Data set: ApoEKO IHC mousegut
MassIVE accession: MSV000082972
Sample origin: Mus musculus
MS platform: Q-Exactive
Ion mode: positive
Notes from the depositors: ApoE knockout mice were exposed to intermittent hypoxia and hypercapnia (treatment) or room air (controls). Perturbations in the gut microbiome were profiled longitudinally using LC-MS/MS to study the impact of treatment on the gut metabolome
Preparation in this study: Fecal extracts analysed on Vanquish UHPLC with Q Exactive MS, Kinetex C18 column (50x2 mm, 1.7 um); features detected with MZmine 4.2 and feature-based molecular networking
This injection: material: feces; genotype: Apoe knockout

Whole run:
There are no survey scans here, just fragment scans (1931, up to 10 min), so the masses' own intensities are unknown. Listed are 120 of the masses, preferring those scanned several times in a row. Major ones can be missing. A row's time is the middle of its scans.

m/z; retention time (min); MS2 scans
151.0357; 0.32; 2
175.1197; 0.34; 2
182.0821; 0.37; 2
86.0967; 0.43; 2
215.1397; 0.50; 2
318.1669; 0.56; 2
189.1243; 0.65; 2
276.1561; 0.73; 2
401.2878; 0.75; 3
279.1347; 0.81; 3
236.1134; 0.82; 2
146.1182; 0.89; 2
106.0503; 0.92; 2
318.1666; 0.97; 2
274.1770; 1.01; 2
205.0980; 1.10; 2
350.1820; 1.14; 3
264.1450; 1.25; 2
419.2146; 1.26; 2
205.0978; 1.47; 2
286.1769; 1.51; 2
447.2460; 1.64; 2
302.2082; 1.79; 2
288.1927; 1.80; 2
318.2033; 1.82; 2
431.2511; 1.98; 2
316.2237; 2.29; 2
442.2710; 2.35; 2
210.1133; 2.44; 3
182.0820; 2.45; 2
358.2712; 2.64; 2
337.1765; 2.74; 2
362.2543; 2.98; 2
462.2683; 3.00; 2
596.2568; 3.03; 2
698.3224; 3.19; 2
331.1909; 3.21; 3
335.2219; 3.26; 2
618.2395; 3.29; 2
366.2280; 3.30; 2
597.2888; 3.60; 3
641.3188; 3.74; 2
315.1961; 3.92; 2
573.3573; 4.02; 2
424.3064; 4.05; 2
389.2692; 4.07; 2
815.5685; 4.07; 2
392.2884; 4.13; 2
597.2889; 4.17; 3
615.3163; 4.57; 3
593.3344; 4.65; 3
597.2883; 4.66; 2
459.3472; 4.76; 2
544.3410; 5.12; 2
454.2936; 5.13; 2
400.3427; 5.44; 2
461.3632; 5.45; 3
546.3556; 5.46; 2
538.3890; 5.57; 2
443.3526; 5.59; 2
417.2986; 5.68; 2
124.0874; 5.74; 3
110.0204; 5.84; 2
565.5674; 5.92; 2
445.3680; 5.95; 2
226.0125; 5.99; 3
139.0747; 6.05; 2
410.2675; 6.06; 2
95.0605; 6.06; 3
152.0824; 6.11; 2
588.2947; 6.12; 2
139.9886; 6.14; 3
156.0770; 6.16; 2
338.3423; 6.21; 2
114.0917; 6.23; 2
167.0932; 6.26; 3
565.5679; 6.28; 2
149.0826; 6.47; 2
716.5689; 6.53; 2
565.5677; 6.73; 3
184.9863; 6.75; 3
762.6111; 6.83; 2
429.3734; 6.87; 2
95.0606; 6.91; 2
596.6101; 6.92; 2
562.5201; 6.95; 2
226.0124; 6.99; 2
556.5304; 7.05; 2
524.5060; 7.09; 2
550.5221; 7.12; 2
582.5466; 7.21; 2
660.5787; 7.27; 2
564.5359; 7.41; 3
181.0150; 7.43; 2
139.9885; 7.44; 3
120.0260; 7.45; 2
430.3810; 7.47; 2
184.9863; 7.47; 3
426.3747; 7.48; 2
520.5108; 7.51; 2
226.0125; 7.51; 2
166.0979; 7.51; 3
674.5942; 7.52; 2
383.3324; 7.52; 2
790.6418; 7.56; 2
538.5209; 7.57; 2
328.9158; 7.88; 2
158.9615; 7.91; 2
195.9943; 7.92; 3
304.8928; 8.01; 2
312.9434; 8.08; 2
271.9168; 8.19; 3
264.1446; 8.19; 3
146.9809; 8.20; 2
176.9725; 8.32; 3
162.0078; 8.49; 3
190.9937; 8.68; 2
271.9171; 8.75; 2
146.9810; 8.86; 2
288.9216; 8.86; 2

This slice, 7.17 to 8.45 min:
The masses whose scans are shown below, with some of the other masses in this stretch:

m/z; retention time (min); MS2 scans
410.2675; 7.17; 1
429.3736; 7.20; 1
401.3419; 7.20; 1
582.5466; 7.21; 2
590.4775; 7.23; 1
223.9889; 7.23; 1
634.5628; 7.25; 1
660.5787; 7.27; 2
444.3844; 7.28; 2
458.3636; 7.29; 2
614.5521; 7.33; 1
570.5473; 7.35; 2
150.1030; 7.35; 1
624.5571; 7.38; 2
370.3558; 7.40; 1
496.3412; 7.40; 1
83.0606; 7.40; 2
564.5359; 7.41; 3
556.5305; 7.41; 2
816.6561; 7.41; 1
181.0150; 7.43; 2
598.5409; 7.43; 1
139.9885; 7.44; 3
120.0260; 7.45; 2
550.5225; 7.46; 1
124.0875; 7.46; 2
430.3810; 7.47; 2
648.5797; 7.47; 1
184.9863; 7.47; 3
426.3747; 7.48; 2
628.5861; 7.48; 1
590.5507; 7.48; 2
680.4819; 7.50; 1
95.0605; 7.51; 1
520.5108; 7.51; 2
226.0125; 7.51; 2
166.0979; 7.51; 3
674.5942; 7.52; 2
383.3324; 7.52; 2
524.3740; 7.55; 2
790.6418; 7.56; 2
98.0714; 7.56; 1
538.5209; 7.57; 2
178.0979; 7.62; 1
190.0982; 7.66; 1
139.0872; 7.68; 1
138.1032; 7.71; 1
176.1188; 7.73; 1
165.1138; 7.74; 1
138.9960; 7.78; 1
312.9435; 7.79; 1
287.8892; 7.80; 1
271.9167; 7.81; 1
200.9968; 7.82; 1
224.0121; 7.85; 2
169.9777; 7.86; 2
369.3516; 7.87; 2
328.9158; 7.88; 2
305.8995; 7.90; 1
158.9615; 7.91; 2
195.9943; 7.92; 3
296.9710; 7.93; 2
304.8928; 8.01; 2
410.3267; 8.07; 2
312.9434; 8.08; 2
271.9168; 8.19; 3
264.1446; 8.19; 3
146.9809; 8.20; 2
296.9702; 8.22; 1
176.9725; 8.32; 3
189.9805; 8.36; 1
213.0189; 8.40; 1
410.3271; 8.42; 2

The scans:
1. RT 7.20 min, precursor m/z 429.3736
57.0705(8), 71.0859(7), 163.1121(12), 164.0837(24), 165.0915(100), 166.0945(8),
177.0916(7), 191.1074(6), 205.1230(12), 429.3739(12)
The ion is C29H49O2+.
Chance of each structure for C29H48O2 [M+H]+: Cc1c(C)c2c(c(C)c1O)CCC(C)(C=CCC(C)CCCC(C)CCCC(C)C)O2 (0.26); none of these (0.74)

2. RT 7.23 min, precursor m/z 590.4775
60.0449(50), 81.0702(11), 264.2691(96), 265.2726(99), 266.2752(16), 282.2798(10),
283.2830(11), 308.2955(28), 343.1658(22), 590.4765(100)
The ion is C34H65NNaO5+. This ion alone may not settle the call.

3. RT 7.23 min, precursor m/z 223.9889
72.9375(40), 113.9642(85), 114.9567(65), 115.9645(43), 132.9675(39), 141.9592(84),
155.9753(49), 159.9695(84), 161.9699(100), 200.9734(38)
Reads as inorganic or metal-containing ion.

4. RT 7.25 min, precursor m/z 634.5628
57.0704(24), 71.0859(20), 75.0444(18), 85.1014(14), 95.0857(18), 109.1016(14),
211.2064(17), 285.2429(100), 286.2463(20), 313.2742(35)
Low-mass fragments fit 95.0857 C7H11+, 85.1014 C6H13+, 75.0444 C3H7O2+, 71.0859 C5H11+, 57.0704 C4H9+. Ranked ion formulas (unconfirmed): C36H76NO7+, score 0.57. If right, neutral C36H72O7, [M+NH4]+. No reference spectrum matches.

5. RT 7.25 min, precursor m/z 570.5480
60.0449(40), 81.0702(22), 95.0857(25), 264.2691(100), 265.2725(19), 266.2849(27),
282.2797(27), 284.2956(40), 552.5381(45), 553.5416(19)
Ion C35H72NO4+, likely [M+H]+ of C35H71NO4; structure open.

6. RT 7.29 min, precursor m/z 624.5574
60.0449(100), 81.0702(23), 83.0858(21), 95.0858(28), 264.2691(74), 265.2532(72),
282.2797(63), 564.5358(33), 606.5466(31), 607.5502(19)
Ion C38H74NO5+, likely [M+H]+ of C38H73NO5; structure open.

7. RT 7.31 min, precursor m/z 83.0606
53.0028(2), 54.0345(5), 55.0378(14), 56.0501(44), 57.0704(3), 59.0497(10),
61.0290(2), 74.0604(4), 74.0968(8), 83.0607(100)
Ion C4H7N2+, likely [M+H]+ of C4H6N2; structure open.
Chance of each structure for C4H6N2 [M+H]+: 1-Methylimidazole, Cn1ccnc1 (0.18); 4-methylimidazole, Cc1cnc[nH]1 (0.07); none of these (0.75)

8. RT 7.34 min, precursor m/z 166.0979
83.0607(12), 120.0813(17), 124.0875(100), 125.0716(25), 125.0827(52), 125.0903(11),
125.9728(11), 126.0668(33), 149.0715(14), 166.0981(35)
The ion is C8H12N3O+.

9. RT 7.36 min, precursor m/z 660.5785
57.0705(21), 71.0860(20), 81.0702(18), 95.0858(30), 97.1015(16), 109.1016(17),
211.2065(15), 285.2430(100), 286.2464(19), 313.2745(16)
Ion C38H78NO7+, likely [M+NH4]+ of C38H74O7; structure open. Likely class: Glycerolipids.

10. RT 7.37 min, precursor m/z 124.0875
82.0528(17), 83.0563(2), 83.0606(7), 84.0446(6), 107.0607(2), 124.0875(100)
The ion is C6H10N3+.

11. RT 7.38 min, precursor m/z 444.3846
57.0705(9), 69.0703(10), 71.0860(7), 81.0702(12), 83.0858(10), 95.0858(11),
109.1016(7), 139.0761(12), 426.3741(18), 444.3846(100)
Ion C29H50NO2+, likely [M+H]+ of C29H49NO2; structure open.

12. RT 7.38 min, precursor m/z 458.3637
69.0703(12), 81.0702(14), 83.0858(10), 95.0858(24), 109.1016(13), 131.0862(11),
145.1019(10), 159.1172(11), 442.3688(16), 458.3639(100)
The ion is C29H48NO3+.

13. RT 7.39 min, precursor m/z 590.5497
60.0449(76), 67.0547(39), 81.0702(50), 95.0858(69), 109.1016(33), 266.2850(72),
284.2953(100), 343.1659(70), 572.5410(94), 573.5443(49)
[M+H]+ of Cer 38:3;O2, C38H71NO3 (rule-based lipid annotation). Sum composition; the individual chains are not resolved.

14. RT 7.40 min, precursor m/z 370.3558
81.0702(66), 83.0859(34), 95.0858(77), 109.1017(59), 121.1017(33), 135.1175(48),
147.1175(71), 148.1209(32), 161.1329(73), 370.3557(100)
The ion is C27H45+. The selected precursor is its M+1 isotope peak.

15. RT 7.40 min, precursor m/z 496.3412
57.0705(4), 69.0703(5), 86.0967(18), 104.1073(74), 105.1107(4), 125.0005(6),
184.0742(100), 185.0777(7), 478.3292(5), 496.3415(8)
Level 3: LPC 16:0 | C24H50NO7P | [M+H]+.

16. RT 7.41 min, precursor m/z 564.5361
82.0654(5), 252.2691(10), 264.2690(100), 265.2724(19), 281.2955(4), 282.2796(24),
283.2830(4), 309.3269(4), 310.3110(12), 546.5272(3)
ceramide; Cer 18:1;O2/18:1; C36H69NO3; [M+H]+.

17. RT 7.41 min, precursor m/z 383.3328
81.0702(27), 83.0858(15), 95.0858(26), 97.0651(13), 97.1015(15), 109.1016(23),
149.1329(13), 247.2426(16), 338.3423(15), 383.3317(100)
Tentative composition C27H43O+.

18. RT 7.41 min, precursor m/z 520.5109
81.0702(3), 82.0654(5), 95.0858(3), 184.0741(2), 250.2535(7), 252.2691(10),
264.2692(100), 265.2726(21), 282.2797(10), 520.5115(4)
The fragments point to ceramide: Cer 18:1;O2/16:0, C34H67NO3, [M+H-H2O]+.

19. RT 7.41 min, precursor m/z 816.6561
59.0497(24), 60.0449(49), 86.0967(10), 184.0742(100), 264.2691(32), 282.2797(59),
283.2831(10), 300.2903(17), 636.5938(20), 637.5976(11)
Precursor loses C6H12O6 to 636.5938. Low-mass fragments fit 86.0967 C5H12N+, 60.0449 C2H6NO+, 59.0497 C3H7O+. No formula scored well. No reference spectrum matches.

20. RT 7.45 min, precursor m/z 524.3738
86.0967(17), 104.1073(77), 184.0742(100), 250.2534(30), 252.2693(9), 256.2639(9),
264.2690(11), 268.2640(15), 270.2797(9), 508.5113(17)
Level 3: LPC 18:0 | C26H54NO7P | [M+H]+. Branching and the place of the chain on the backbone are not determined.

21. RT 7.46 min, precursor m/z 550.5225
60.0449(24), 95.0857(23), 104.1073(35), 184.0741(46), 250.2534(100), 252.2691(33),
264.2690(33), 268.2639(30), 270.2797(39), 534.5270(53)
ceramide; Cer 35:2;O2; C35H67NO3; [M+H]+. Only the total of carbons and double bonds is known.

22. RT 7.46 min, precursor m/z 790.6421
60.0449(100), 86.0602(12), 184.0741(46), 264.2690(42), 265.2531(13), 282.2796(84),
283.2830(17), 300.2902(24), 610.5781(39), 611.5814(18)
Precursor loses C6H12O6 to 610.5781. Low-mass fragments fit 86.0602 C4H8NO+, 60.0449 C2H6NO+. No formula scored well. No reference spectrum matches.

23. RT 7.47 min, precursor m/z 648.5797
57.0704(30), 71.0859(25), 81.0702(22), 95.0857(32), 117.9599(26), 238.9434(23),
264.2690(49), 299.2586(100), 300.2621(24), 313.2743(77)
Low-mass fragments fit 95.0857 C7H11+, 81.0702 C6H9+, 71.0859 C5H11+, 57.0704 C4H9+. Ranked ion formulas (unconfirmed): C37H78NO7+, score 0.15. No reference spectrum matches.

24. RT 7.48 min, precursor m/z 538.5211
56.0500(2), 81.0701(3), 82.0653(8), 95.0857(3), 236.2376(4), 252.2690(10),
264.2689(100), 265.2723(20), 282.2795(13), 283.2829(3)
Comes out with scan 18, and the two masses fit one molecule, C34H67NO3, as [M+H-H2O]+ there and [M+H]+ here. Level 3: Cer 18:1;O2/16:0 | C34H67NO3 | [M+H]+.

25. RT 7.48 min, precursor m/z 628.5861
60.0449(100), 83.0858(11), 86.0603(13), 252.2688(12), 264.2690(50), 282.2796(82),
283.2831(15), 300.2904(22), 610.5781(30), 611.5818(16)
The ion is C38H78NO5+.

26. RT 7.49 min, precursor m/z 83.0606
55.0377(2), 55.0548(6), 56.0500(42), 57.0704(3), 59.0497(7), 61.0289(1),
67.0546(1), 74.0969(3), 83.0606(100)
Ion C4H7N2+, likely [M+H]+ of C4H6N2; structure open.
Chance of each structure for C4H6N2 [M+H]+: Fomepizole, Cc1cn[nH]c1 (0.14); 4-methylimidazole, Cc1cnc[nH]1 (0.06); none of these (0.80)

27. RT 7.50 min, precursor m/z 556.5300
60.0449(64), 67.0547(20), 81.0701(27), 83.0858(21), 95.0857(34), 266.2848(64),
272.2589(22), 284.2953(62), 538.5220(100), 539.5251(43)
Ion C34H70NO4+, likely [M+H]+ of C34H69NO4; structure open.

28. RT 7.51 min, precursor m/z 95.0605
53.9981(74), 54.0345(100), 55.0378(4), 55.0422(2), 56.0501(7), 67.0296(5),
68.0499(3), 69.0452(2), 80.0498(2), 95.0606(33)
The ion is C5H7N2+.

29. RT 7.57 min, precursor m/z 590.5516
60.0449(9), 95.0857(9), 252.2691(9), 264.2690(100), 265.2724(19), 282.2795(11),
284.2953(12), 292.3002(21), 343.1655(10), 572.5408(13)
Fragments are those of a ceramide. Mass fits Cer 18:1;O2/20:2, C38H71NO3, as [M+H]+.

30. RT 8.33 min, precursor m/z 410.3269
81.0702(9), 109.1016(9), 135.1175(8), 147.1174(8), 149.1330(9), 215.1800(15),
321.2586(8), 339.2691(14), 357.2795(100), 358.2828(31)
Level 2: Deoxycholic acid | C24H40O4 | [M+NH4]+ | C12CC(O)C3(C)C(C(C)CCC(=O)O)CCC3C1CCC1CC(O)CCC12C Ambiguous: ChenoDeoxyCholic acid (CC(CCC(=O)O)C1CCC2C3C(O)CC4CC(O)CCC4(C)C3CCC12C) fits too.

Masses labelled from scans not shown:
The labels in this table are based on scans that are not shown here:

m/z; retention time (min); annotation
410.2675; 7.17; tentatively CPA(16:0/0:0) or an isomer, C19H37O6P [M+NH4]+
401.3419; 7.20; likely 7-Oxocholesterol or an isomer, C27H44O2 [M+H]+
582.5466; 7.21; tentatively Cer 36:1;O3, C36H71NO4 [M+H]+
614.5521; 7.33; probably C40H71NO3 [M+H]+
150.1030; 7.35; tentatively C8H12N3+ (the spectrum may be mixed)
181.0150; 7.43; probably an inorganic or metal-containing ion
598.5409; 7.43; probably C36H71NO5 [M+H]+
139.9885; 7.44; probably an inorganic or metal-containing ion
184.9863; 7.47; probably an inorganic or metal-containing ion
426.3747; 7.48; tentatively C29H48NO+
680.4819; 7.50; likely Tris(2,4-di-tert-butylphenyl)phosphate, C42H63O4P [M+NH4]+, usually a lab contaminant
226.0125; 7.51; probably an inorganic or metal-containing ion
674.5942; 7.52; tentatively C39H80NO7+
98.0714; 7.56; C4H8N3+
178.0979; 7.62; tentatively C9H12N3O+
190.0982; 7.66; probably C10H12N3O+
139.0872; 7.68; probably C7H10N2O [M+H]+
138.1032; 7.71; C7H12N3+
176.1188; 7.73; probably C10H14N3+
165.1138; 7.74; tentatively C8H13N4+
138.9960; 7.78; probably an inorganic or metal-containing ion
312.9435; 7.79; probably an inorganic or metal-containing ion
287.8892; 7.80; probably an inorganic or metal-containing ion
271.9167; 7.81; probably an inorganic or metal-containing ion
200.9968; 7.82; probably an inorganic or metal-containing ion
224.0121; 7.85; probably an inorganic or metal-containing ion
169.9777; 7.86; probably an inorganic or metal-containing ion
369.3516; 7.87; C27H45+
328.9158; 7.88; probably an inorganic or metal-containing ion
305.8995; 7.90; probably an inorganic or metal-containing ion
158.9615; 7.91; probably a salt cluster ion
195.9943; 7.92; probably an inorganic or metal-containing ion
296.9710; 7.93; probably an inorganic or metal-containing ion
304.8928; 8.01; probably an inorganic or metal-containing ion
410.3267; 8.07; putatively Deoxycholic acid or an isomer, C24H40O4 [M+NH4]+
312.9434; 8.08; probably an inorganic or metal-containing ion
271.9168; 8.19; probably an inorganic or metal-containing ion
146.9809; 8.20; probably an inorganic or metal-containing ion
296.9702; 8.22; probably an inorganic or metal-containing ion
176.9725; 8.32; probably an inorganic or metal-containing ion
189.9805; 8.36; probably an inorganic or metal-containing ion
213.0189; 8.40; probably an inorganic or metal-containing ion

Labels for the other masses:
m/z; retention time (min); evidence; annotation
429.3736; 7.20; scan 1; C29H49O2+
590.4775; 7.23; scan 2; probably C34H65NNaO5+
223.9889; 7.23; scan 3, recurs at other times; probably an inorganic or metal-containing ion (perhaps background, or a peak's tail)
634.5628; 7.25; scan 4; unknown
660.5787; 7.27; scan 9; probably C38H74O7 [M+NH4]+
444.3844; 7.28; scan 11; probably C29H49NO2 [M+H]+
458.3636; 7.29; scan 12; C29H48NO3+
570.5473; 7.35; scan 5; probably C35H71NO4 [M+H]+
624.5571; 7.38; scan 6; probably C38H73NO5 [M+H]+
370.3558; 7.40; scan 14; perhaps an isotope peak of C27H45+
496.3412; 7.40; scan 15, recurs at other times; LPC 16:0, C24H50NO7P [M+H]+ (perhaps background, or a peak's tail)
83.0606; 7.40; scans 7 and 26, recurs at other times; probably C4H6N2 [M+H]+ (perhaps background, or a peak's tail)
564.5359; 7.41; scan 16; Cer 18:1;O2/18:1, C36H69NO3 [M+H]+
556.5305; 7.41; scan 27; probably C34H69NO4 [M+H]+
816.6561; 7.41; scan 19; unknown
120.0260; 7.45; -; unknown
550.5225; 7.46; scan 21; Cer 35:2;O2, C35H67NO3 [M+H]+
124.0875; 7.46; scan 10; C6H10N3+
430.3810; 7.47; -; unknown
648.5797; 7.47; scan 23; unknown
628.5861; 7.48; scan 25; C38H78NO5+
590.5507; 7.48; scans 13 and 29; Cer 38:3;O2, C38H71NO3 [M+H]+
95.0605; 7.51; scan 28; C5H7N2+
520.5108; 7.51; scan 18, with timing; probably [M+H-H2O]+ of the molecule that gives 538.5209 (Cer 18:1;O2/16:0)
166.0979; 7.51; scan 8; C8H12N3O+
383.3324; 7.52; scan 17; tentatively C27H43O+
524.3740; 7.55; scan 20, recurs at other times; LPC 18:0, C26H54NO7P [M+H]+ (perhaps background, or a peak's tail)
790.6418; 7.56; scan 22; unknown
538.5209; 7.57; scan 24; Cer 18:1;O2/16:0, C34H67NO3 [M+H]+
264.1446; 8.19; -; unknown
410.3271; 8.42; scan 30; putatively Deoxycholic acid or an isomer, C24H40O4 [M+NH4]+

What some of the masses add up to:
- At 7.57 min, 2 masses probably come from one molecule, Cer 18:1;O2/16:0 (C34H67NO3): 538.5209 [M+H]+ and 520.5108 [M+H-H2O]+.